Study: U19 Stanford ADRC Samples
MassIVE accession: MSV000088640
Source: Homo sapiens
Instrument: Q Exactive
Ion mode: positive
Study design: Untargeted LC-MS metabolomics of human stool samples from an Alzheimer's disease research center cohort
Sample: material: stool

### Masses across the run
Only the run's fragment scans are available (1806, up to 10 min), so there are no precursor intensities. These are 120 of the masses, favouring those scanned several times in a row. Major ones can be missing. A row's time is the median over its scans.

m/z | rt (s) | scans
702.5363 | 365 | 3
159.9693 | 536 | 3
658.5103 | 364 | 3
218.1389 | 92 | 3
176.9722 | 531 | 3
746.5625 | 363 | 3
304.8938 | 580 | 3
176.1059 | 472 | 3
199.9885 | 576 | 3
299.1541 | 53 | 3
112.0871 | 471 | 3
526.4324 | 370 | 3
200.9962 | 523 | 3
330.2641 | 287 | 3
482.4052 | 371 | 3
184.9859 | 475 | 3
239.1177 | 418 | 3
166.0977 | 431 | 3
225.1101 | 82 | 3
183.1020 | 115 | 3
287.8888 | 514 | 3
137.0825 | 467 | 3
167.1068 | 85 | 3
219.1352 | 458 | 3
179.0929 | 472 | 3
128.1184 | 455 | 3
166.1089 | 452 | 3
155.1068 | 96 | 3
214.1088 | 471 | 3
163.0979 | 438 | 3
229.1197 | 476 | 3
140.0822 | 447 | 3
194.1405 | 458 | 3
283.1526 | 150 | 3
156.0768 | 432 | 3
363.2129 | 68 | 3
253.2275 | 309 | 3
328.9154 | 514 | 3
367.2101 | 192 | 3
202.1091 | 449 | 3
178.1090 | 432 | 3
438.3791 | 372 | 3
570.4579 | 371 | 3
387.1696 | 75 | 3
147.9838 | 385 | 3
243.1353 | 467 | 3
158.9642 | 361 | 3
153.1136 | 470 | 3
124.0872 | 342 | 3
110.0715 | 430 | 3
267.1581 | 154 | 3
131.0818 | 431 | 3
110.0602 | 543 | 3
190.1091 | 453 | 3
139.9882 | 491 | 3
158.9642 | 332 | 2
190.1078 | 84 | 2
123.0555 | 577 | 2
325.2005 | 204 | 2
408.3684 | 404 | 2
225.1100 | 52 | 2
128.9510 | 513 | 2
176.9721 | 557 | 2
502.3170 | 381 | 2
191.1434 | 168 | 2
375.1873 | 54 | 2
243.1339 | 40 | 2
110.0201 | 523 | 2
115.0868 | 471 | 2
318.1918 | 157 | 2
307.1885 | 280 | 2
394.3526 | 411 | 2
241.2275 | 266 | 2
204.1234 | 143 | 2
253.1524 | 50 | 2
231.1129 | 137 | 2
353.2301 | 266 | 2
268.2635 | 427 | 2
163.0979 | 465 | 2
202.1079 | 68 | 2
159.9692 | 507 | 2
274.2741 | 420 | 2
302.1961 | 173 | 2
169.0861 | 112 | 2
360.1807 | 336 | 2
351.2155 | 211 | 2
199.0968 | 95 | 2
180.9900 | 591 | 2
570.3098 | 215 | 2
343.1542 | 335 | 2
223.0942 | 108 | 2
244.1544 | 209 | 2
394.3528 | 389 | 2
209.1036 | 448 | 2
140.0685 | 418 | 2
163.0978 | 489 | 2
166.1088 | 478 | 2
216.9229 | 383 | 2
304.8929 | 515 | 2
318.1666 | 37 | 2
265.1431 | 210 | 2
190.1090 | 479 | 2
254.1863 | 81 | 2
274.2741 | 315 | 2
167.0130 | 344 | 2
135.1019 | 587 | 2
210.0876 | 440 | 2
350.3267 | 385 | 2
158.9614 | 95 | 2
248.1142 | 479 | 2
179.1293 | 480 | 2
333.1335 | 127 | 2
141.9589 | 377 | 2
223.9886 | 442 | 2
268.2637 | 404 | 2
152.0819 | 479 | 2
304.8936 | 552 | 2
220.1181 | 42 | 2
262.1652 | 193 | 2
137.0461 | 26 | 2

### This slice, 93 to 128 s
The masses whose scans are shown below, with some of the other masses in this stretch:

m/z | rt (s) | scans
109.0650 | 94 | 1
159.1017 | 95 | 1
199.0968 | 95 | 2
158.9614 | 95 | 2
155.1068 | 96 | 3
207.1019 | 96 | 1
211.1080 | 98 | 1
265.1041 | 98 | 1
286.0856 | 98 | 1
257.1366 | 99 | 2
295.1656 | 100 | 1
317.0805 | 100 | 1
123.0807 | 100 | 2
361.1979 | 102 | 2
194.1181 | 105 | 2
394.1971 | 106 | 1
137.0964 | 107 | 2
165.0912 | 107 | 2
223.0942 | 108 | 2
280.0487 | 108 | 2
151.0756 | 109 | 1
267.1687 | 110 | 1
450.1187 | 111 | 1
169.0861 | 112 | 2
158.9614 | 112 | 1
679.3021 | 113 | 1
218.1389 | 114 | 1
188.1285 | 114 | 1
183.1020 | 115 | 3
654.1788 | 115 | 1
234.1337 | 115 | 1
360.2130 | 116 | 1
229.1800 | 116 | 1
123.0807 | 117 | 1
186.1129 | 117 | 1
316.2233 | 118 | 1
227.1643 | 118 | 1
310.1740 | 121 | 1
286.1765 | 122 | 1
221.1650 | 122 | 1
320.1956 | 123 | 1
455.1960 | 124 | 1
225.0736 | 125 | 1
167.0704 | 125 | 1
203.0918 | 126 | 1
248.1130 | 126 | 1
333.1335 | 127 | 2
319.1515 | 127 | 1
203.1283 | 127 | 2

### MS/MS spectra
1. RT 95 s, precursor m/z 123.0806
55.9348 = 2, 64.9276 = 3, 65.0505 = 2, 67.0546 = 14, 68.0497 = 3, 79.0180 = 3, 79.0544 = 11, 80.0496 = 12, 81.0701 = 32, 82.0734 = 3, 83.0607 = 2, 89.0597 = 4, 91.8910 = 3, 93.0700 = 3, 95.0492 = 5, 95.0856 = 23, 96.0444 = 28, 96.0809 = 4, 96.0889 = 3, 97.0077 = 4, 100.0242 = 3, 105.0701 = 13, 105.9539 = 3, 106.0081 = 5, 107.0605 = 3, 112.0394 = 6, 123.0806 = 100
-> Composition C8H11O+; not identified further. Possibly formed in the source. Estimated probability 0.99.
Assigned peaks:
67.0546 = C5H7+ loss of C3H4O
79.0180 = C5H3O+ loss of C3H8
79.0544 = C6H7+ loss of C2H4O
81.0701 = C6H9+ loss of C2H2O
93.0700 = C7H9+ loss of CH2O
95.0492 = C6H7O+ loss of C2H4
95.0856 = C7H11+ loss of CO
105.0701 = C8H9+ loss of H2O
123.0806 = precursor

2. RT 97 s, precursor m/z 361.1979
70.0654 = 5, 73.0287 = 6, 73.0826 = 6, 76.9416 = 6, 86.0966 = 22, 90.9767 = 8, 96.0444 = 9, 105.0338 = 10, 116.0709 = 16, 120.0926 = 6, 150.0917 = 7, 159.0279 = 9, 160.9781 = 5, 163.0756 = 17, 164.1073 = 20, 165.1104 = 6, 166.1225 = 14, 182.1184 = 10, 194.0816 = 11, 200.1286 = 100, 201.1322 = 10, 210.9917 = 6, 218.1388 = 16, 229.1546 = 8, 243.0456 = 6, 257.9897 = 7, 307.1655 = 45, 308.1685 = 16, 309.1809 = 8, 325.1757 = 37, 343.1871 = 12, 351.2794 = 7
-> Likely formula C16H28N2O7 ([M+H]+, ion C16H29N2O7+). Estimated probability 0.74. Likely class: Carboxylic acids and derivatives.
Assigned peaks:
70.0654 = C4H8N+
73.0287 = C3H5O2+
86.0966 = C5H12N+
96.0444 = C5H6NO+
105.0338 = C7H5O+
116.0709 = C5H10NO2+
150.0917 = C9H12NO+
163.0756 = C10H11O2+
164.1073 = C10H14NO+ loss of C6H15NO6
166.1225 = C10H16NO+ loss of C6H13NO6
182.1184 = C10H16NO2+ loss of C6H13NO5
194.0816 = C10H12NO3+
200.1286 = C10H18NO3+ loss of C6H11NO4
218.1388 = C10H20NO4+ loss of C6H9NO3
229.1546 = C11H21N2O3+ loss of C5H8O4
307.1655 = C16H23N2O4+ loss of 3 H2O
325.1757 = C16H25N2O5+ loss of 2 H2O
343.1871 = C16H27N2O6+ loss of H2O

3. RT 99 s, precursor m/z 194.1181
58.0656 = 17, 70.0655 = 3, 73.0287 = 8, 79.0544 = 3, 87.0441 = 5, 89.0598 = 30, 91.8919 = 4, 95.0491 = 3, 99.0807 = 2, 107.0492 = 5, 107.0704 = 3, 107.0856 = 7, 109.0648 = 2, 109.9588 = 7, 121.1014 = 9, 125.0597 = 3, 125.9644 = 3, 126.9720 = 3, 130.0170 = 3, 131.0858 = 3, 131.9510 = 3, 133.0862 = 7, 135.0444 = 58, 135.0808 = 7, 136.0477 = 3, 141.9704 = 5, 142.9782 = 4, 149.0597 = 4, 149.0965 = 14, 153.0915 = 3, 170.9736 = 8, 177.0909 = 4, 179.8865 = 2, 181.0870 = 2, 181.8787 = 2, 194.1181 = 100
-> Composition C11H16NO2+; not identified further. Estimated probability 0.95.
Assigned peaks:
58.0656 = C3H8N+ loss of C8H8O2
70.0655 = C4H8N+ loss of C7H8O2
73.0287 = C3H5O2+ loss of C8H11N
79.0544 = C6H7+ loss of C5H9NO2
87.0441 = C4H7O2+ loss of C7H9N
95.0491 = C6H7O+ loss of C5H9NO
99.0807 = C6H11O+ loss of C5H5NO
107.0492 = C7H7O+ loss of C4H9NO
107.0856 = C8H11+ loss of C3H5NO2
109.0648 = C7H9O+ loss of C4H7NO
121.1014 = C9H13+ loss of C2H3NO2
125.0597 = C7H9O2+ loss of C4H7N
131.0858 = C10H11+ loss of CH5NO2
135.0444 = C8H7O2+ loss of C3H9N
135.0808 = C9H11O+ loss of C2H5NO
149.0597 = C9H9O2+ loss of C2H7N
149.0965 = C10H13O+ loss of CH3NO
153.0915 = C9H13O2+ loss of C2H3N
177.0909 = C11H13O2+ loss of NH3
194.1181 = precursor

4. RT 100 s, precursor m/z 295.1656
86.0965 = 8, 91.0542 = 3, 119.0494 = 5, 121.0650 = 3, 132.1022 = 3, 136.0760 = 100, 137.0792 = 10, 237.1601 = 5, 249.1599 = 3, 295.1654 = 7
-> [M+H]+ of C15H22N2O4: H-Tyr-Leu-OH, CC(C)CC(NC(=O)C(N)Cc1ccc(O)cc1)C(=O)O, or an isomer much like it. Estimated probability 0.93. Likely class: Carboxylic acids and derivatives.
Assigned peaks:
86.0965 = C5H12N+
119.0494 = C8H7O+ loss of C7H16N2O3
136.0760 = C8H10NO+ loss of C7H13NO3
237.1601 = C13H21N2O2+ loss of C2H2O2
295.1654 = precursor
Chance of each structure for C15H22N2O4 [M+H]+:
H-Tyr-Leu-OH, CC(C)CC(NC(=O)C(N)Cc1ccc(O)cc1)C(=O)O 0.40
H-Tyr-Ile-OH, CCC(C)C(NC(=O)C(N)Cc1ccc(O)cc1)C(=O)O 0.09
none of these 0.51

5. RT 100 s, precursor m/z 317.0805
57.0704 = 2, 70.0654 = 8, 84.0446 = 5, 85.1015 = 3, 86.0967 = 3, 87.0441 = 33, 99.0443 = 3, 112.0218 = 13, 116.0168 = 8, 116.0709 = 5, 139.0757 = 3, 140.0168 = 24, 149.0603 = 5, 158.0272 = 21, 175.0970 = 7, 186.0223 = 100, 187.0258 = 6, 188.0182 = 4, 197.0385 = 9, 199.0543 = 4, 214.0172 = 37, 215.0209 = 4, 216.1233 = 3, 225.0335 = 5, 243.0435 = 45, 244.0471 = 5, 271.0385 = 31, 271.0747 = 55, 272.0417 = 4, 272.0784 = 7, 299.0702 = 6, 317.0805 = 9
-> Likely formula C12H16N2O6S ([M+H]+, ion C12H17N2O6S+). Estimated probability 0.92.
Assigned peaks:
70.0654 = C4H8N+
84.0446 = C4H6NO+
87.0441 = C4H7O2+
112.0218 = C5H6NS+
116.0168 = C4H6NOS+
116.0709 = C5H10NO2+
140.0168 = C6H6NOS+ loss of C6H11NO5
149.0603 = C9H9O2+ loss of C3H8N2O4S
158.0272 = C6H8NO2S+ loss of C6H9NO4
175.0970 = C8H15O4+ loss of C4H2N2O2S
186.0223 = C7H8NO3S+ loss of C5H9NO3
197.0385 = C8H9N2O2S+ loss of C4H8O4
214.0172 = C8H8NO4S+ loss of C4H9NO2
225.0335 = C9H9N2O3S+ loss of C3H8O3
243.0435 = C9H11N2O4S+ loss of C3H6O2
271.0385 = C10H11N2O5S+ loss of C2H6O
271.0747 = C11H15N2O4S+ loss of CH2O2
299.0702 = C12H15N2O5S+ loss of H2O
317.0805 = precursor

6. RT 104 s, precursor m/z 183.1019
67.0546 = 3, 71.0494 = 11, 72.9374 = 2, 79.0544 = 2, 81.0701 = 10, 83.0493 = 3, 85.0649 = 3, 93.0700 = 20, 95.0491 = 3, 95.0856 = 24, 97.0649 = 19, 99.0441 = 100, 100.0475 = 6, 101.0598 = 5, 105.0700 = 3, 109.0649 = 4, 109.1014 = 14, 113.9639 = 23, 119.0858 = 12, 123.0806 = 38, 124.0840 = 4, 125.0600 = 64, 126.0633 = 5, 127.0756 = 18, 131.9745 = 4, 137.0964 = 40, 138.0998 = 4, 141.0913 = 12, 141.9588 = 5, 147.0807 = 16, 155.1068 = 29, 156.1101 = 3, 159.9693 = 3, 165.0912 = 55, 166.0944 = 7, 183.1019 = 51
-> Composition C10H15O3+; not identified further. Estimated probability 1.00.
Assigned peaks:
71.0494 = C4H7O+ loss of C6H8O2
81.0701 = C6H9+ loss of C4H6O3
93.0700 = C7H9+ loss of C3H6O3
95.0856 = C7H11+ loss of C3H4O3
97.0649 = C6H9O+ loss of C4H6O2
99.0441 = C5H7O2+ loss of C5H8O
101.0598 = C5H9O2+ loss of C5H6O
109.0649 = C7H9O+ loss of C3H6O2
109.1014 = C8H13+ loss of C2H2O3
119.0858 = C9H11+ loss of CH2O2 + H2O
123.0806 = C8H11O+ loss of C2H4O2
125.0600 = C7H9O2+ loss of C3H6O
127.0756 = C7H11O2+ loss of C3H4O
137.0964 = C9H13O+ loss of CH2O2
141.0913 = C8H13O2+ loss of C2H2O
147.0807 = C10H11O+ loss of 2 H2O
155.1068 = C9H15O2+ loss of CO
165.0912 = C10H13O2+ loss of H2O
183.1019 = precursor

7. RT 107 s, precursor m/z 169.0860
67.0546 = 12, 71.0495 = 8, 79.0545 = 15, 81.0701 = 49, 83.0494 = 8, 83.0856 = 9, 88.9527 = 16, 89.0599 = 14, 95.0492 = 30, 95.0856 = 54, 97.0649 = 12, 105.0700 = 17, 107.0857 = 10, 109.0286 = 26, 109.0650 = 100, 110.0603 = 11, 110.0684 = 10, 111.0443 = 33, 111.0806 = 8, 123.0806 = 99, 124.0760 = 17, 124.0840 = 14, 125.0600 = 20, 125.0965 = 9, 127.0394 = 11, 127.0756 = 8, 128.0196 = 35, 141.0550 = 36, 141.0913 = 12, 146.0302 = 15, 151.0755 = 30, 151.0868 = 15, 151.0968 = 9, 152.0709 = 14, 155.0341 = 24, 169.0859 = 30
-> Composition C9H13O3+; not identified further. Estimated probability 1.00.
Assigned peaks:
67.0546 = C5H7+ loss of C4H6O3
71.0495 = C4H7O+ loss of C5H6O2
79.0545 = C6H7+ loss of C3H6O3
81.0701 = C6H9+ loss of C3H4O3
83.0494 = C5H7O+ loss of C4H6O2
83.0856 = C6H11+ loss of C3H2O3
89.0599 = C4H9O2+ loss of C5H4O
95.0492 = C6H7O+ loss of C3H6O2
95.0856 = C7H11+ loss of C2H2O3
97.0649 = C6H9O+ loss of C3H4O2
105.0700 = C8H9+ loss of CH2O2 + H2O
107.0857 = C8H11+ loss of CH2O3
109.0286 = C6H5O2+ loss of C3H8O
109.0650 = C7H9O+ loss of C2H4O2
111.0443 = C6H7O2+ loss of C3H6O
111.0806 = C7H11O+ loss of C2H2O2
123.0806 = C8H11O+ loss of CH2O2
125.0600 = C7H9O2+ loss of C2H4O
125.0965 = C8H13O+ loss of CO2
127.0394 = C6H7O3+ loss of C3H6
127.0756 = C7H11O2+ loss of C2H2O
141.0550 = C7H9O3+ loss of C2H4
141.0913 = C8H13O2+ loss of CO
151.0755 = C9H11O2+ loss of H2O
169.0859 = precursor

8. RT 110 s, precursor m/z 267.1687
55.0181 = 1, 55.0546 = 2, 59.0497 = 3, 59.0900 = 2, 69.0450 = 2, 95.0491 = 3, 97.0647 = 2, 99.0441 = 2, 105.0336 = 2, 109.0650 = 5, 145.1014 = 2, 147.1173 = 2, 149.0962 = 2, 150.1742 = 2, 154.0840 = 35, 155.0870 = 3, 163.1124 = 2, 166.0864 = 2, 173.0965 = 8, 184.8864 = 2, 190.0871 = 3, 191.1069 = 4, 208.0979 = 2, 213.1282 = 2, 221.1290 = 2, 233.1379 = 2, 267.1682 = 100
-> Low-mass fragments fit 166.0864 C9H12NO2+, 145.1014 C11H13+, 109.0650 C7H9O+, 99.0441 C5H7O2+, 97.0647 C6H9O+, 95.0491 C6H7O+, 69.0450 C3H5N2+, 59.0497 C3H7O+, 55.0546 C4H7+. No confident formula. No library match.

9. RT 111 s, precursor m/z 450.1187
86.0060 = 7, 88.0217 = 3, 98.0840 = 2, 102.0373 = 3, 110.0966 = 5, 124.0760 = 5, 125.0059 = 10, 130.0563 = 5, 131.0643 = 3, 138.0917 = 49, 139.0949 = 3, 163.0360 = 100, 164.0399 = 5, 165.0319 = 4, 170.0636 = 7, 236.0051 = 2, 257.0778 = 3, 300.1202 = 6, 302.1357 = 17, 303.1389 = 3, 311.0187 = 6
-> Low-mass fragments fit 138.0917 C8H12NO+, 124.0760 C7H10NO+. No confident formula. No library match.

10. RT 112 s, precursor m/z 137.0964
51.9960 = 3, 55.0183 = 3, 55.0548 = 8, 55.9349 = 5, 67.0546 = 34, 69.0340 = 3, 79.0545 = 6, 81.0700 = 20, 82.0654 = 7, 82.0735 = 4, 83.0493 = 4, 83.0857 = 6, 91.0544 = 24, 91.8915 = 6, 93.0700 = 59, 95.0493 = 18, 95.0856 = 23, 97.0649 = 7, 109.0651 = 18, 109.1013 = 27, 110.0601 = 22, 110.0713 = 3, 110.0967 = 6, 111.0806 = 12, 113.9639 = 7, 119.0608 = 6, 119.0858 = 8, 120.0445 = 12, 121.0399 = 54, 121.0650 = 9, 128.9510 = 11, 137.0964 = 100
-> Tentative composition C9H13O+. Estimated probability 0.80.
Assigned peaks:
55.0183 = C3H3O+ loss of C6H10
55.0548 = C4H7+ loss of C5H6O
67.0546 = C5H7+ loss of C4H6O
69.0340 = C4H5O+ loss of C5H8
79.0545 = C6H7+ loss of C3H6O
81.0700 = C6H9+ loss of C3H4O
83.0493 = C5H7O+ loss of C4H6
83.0857 = C6H11+ loss of C3H2O
91.0544 = C7H7+ loss of C2H6O
93.0700 = C7H9+ loss of C2H4O
95.0493 = C6H7O+ loss of C3H6
95.0856 = C7H11+ loss of C2H2O
97.0649 = C6H9O+ loss of C3H4
109.0651 = C7H9O+ loss of C2H4
109.1013 = C8H13+ loss of CO
111.0806 = C7H11O+ loss of C2H2
119.0858 = C9H11+ loss of H2O
121.0650 = C8H9O+ loss of CH4
137.0964 = precursor

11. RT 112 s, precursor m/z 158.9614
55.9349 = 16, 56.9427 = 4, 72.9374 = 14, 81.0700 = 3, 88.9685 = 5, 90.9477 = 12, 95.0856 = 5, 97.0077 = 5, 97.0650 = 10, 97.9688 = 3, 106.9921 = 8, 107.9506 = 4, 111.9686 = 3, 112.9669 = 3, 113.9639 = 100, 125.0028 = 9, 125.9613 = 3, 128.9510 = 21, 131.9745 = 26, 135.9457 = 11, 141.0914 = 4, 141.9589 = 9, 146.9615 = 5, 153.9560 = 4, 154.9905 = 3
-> Reads as salt cluster ion. Estimated probability 0.80.

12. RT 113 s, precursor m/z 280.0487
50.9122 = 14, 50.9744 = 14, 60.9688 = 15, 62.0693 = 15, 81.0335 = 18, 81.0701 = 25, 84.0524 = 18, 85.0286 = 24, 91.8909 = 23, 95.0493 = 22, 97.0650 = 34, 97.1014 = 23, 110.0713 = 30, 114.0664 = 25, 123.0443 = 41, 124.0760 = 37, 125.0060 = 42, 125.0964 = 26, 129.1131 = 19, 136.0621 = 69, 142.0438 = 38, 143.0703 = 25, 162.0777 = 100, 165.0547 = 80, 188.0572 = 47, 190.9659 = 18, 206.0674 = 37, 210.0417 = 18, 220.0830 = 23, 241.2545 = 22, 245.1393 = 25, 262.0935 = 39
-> Low-mass fragments fit 162.0777 C7H8N5+, 143.0703 C7H11O3+, 136.0621 C5H6N5+, 125.0964 C8H13O+, 124.0760 C7H10NO+, 123.0443 C7H7O2+, 114.0664 C4H8N3O+, 110.0713 C5H8N3+, 97.1014 C7H13+, 97.0650 C6H9O+, 95.0493 C6H7O+, 85.0286 C4H5O2+, 81.0701 C6H9+, 81.0335 C5H5O+. Possible markers: 136.0621 (protonated adenine), 110.0713 (histidine immonium). No confident formula. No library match.

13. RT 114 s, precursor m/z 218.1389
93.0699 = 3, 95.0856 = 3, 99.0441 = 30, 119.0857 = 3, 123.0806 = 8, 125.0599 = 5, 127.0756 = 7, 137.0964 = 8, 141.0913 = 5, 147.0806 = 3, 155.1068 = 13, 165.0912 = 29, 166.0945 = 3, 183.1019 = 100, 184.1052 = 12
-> Likely formula C10H16O4 ([M+NH4]+, ion C10H20NO4+). Estimated probability 0.99.
Assigned peaks:
99.0441 = C5H7O2+ loss of C5H13NO2
123.0806 = C8H11O+
125.0599 = C7H9O2+
127.0756 = C7H11O2+ loss of C3H9NO2
137.0964 = C9H13O+
141.0913 = C8H13O2+ loss of C2H7NO2
155.1068 = C9H15O2+ loss of CH5NO2
165.0912 = C10H13O2+ loss of 2 H2O + NH3
183.1019 = C10H15O3+ loss of H2O + NH3
Chance of each structure for C10H16O4 [M+NH4]+:
6,9-dioxo-decanoic acid, CC(=O)CCC(=O)CCCCC(=O)O 0.18
none of these 0.82

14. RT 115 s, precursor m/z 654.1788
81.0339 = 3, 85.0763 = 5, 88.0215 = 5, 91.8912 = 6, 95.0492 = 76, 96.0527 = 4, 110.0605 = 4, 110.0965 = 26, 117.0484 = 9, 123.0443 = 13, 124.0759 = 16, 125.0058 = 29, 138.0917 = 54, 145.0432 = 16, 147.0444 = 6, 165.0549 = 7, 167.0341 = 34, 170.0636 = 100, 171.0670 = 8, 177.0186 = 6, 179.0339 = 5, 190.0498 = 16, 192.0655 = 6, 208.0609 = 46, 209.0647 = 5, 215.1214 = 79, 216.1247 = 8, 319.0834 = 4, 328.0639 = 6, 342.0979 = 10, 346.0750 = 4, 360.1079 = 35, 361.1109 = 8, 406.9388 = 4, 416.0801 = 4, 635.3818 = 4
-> Low-mass fragments fit 138.0917 C8H12NO+, 124.0759 C7H10NO+, 123.0443 C7H7O2+, 110.0965 C7H12N+, 95.0492 C6H7O+. No confident formula. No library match.

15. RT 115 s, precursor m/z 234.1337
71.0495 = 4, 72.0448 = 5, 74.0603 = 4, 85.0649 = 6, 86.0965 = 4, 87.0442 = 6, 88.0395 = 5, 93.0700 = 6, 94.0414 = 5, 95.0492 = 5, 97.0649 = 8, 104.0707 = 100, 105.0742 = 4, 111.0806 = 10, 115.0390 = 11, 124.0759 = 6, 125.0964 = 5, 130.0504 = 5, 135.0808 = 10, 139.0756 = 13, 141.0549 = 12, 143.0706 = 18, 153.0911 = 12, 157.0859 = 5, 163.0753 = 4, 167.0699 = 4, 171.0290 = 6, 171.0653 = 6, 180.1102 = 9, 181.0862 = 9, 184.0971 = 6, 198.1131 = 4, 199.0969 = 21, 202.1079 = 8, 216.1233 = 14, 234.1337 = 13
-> Likely formula C10H19NO5 ([M+H]+, ion C10H20NO5+). Estimated probability 0.94. Likely class: Carboxylic acids and derivatives.
Assigned peaks:
72.0448 = C3H6NO+ loss of C7H14O4
74.0603 = C3H8NO+ loss of C7H12O4
85.0649 = C5H9O+ loss of C5H11NO4
86.0965 = C5H12N+ loss of C5H8O5
87.0442 = C4H7O2+ loss of C6H13NO3
88.0395 = C3H6NO2+ loss of C7H14O3
93.0700 = C7H9+
95.0492 = C6H7O+
97.0649 = C6H9O+ loss of C4H11NO4
104.0707 = C4H10NO2+ loss of C6H10O3
111.0806 = C7H11O+ loss of C3H9NO4
115.0390 = C5H7O3+ loss of C5H13NO2
124.0759 = C7H10NO+
125.0964 = C8H13O+ loss of C2H7NO4
130.0504 = C5H8NO3+ loss of C5H12O2
135.0808 = C9H11O+
139.0756 = C8H11O2+
141.0549 = C7H9O3+
143.0706 = C7H11O3+ loss of C3H9NO2
153.0911 = C9H13O2+
157.0859 = C8H13O3+ loss of C2H7NO2
167.0699 = C9H11O3+
171.0653 = C8H11O4+
181.0862 = C10H13O3+ loss of 2 H2O + NH3
184.0971 = C9H14NO3+
198.1131 = C10H16NO3+ loss of 2 H2O
199.0969 = C10H15O4+ loss of H2O + NH3
202.1079 = C9H16NO4+ loss of CH4O
216.1233 = C10H18NO4+ loss of H2O
234.1337 = precursor
Chance of each structure for C10H19NO5 [M+H]+:
Methyl pantothenate, COC(=O)CCNC(=O)C(O)C(C)(C)CO 0.49
none of these 0.51

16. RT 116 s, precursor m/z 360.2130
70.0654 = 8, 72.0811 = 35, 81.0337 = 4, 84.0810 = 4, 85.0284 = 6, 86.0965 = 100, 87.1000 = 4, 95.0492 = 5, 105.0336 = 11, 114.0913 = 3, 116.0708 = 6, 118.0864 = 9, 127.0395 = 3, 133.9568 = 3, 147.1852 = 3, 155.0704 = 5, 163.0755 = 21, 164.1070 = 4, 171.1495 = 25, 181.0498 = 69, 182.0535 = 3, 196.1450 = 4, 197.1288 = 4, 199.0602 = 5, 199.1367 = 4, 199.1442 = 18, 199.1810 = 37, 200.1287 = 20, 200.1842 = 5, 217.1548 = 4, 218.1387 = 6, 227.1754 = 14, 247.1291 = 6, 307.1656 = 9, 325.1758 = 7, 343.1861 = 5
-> Likely formula C16H29N3O6 ([M+H]+, ion C16H30N3O6+). Estimated probability 0.92.
Assigned peaks:
70.0654 = C4H8N+
72.0811 = C4H10N+
81.0337 = C5H5O+
85.0284 = C4H5O2+
86.0965 = C5H12N+
95.0492 = C6H7O+
105.0336 = C7H5O+
116.0708 = C5H10NO2+
118.0864 = C5H12NO2+
155.0704 = C8H11O3+
163.0755 = C10H11O2+
171.1495 = C9H19N2O+ loss of C7H11NO5
181.0498 = C9H9O4+
196.1450 = C10H18N3O+ loss of C6H12O5
197.1288 = C10H17N2O2+ loss of C6H13NO4
199.0602 = C9H11O5+ loss of C7H19N3O
199.1442 = C10H19N2O2+ loss of C6H11NO4
199.1810 = C11H23N2O+ loss of C5H7NO5
200.1287 = C10H18NO3+ loss of C6H12N2O3
218.1387 = C10H20NO4+ loss of C6H10N2O2
227.1754 = C12H23N2O2+ loss of C4H7NO4
247.1291 = C10H19N2O5+ loss of C6H11NO
307.1656 = C16H23N2O4+ loss of 2 H2O + NH3
325.1758 = C16H25N2O5+ loss of H2O + NH3
343.1861 = C16H27N2O6+ loss of NH3
Chance of each structure for C16H29N3O6 [M+H]+:
Leu-Leu-Asp, CC(C)CC(N)C(=O)NC(CC(C)C)C(=O)NC(CC(=O)O)C(=O)O 0.05
Ile-Ile-Asp, CCC(C)C(N)C(=O)NC(C(=O)NC(CC(=O)O)C(=O)O)C(C)CC 0.04
Leu-Ile-Asp, CCC(C)C(NC(=O)C(N)CC(C)C)C(=O)NC(CC(=O)O)C(=O)O 0.04
none of these 0.87

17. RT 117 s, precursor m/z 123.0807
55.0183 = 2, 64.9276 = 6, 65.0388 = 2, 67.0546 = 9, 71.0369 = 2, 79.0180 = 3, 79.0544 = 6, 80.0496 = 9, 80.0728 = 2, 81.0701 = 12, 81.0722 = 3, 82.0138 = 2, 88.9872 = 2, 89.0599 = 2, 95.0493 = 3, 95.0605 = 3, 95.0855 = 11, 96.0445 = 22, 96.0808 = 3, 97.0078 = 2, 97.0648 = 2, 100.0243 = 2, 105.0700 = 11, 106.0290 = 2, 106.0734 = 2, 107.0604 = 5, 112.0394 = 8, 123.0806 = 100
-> Composition C8H11O+; not identified further.

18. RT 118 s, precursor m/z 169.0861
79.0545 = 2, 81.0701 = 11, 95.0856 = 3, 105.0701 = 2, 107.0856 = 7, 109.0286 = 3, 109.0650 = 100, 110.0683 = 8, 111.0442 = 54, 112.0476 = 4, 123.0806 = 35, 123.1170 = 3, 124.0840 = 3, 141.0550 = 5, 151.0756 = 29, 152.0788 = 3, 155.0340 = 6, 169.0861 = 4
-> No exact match. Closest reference: 4-hydroxy-3-methylbenzoic acid, Cc1cc(C(=O)O)ccc1O ([M+H]+ 153.0546), shifted by +16.0313 (+CH4). Ion C9H13O3+, neutral C9H12O3. The scaffold is a hypothesis.
Assigned peaks:
79.0545 = C6H7+ loss of C3H6O3
81.0701 = C6H9+ loss of C3H4O3
95.0856 = C7H11+ loss of C2H2O3
107.0856 = C8H11+ loss of CH2O3
109.0650 = C7H9O+ loss of C2H4O2
111.0442 = C6H7O2+ loss of C3H6O
123.0806 = C8H11O+ loss of CH2O2
151.0756 = C9H11O2+ loss of H2O
169.0861 = precursor

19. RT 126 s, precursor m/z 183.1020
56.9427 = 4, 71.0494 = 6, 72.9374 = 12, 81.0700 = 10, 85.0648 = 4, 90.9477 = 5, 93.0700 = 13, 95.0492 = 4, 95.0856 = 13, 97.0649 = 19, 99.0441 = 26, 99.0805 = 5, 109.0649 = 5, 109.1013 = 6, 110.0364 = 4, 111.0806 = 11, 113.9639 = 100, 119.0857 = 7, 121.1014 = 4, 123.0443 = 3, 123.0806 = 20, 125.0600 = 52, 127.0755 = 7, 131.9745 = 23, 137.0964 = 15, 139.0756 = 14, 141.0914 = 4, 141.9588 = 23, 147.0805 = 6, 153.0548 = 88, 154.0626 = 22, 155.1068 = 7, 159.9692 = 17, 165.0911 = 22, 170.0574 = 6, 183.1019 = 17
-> Elutes with scan 13, and together they fit one molecule, C10H16O4, as [M+NH4]+ there and [M+H-H2O]+ here. That would make the ion C10H15O3+.
Assigned peaks:
71.0494 = C4H7O+ loss of C6H8O2
81.0700 = C6H9+ loss of C4H6O3
93.0700 = C7H9+ loss of C3H6O3
95.0492 = C6H7O+ loss of C4H8O2
95.0856 = C7H11+ loss of C3H4O3
97.0649 = C6H9O+ loss of C4H6O2
99.0441 = C5H7O2+ loss of C5H8O
99.0805 = C6H11O+ loss of C4H4O2
109.0649 = C7H9O+ loss of C3H6O2
109.1013 = C8H13+ loss of C2H2O3
111.0806 = C7H11O+ loss of C3H4O2
119.0857 = C9H11+ loss of CH2O2 + H2O
123.0806 = C8H11O+ loss of C2H4O2
125.0600 = C7H9O2+ loss of C3H6O
127.0755 = C7H11O2+ loss of C3H4O
137.0964 = C9H13O+ loss of CH2O2
139.0756 = C8H11O2+ loss of C2H4O
147.0805 = C10H11O+ loss of 2 H2O
153.0548 = C8H9O3+ loss of C2H6
154.0626 = C8H10O3+•
155.1068 = C9H15O2+ loss of CO
165.0911 = C10H13O2+ loss of H2O
183.1019 = precursor

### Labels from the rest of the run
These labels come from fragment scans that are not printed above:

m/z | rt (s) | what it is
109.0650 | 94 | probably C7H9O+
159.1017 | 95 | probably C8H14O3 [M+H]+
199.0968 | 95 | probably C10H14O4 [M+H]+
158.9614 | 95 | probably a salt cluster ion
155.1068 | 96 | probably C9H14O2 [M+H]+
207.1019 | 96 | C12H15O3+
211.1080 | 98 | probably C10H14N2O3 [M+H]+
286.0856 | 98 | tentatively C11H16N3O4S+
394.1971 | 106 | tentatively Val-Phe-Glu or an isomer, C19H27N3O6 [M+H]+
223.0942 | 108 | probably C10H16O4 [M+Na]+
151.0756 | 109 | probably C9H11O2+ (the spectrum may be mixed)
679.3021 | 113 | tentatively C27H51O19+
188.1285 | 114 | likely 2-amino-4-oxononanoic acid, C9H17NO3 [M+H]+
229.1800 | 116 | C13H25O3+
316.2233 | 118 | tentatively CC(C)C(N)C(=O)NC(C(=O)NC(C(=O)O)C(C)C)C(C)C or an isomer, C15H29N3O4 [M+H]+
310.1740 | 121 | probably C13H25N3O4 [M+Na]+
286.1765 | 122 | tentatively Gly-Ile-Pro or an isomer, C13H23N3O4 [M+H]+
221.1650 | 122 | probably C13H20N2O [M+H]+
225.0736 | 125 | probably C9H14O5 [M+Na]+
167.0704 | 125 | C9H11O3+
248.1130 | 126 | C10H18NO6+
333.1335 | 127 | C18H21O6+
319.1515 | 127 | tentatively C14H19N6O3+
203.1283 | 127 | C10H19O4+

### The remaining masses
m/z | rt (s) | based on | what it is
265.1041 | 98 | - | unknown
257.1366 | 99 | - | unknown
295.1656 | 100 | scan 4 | H-Tyr-Leu-OH or an isomer, C15H22N2O4 [M+H]+
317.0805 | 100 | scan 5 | probably C12H16N2O6S [M+H]+
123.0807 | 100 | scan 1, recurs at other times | C8H11O+ (perhaps background, or a peak's tail)
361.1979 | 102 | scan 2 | probably C16H28N2O7 [M+H]+
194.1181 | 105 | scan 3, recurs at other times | C11H16NO2+ (perhaps background, or a peak's tail)
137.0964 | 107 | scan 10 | tentatively C9H13O+
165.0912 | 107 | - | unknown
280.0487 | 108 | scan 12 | unknown
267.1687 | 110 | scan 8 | unknown
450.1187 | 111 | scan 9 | unknown
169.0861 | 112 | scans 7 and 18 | probably C9H12O3 [M+H]+
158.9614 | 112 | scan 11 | probably a salt cluster ion
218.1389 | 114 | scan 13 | probably C10H16O4 [M+NH4]+
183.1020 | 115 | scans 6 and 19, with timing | probably [M+H-H2O]+ of the molecule that gives 218.1389 (C10H16O4)
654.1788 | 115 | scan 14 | unknown
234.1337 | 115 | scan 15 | probably C10H19NO5 [M+H]+
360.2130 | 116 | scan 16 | probably C16H29N3O6 [M+H]+
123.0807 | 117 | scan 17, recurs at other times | probably C8H11O+ (perhaps background, or a peak's tail)
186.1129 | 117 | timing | probably [M+NH4]+ of the molecule that gives 169.0861 (C9H12O3)
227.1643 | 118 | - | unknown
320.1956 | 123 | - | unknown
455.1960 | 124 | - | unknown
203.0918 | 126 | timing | probably [M+H]+ of the molecule that gives 225.0736 (C9H14O5)

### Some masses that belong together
- At 112 s, 2 masses probably come from one molecule, C9H12O3: 169.0861 [M+H]+ and 186.1129 [M+NH4]+.
- At 114 s, 2 masses probably come from one molecule, C10H16O4: 218.1389 [M+NH4]+ and 183.1020 [M+H-H2O]+.
- At 125 s, 2 masses probably come from one molecule, C9H14O5: 225.0736 [M+Na]+ and 203.0918 [M+H]+.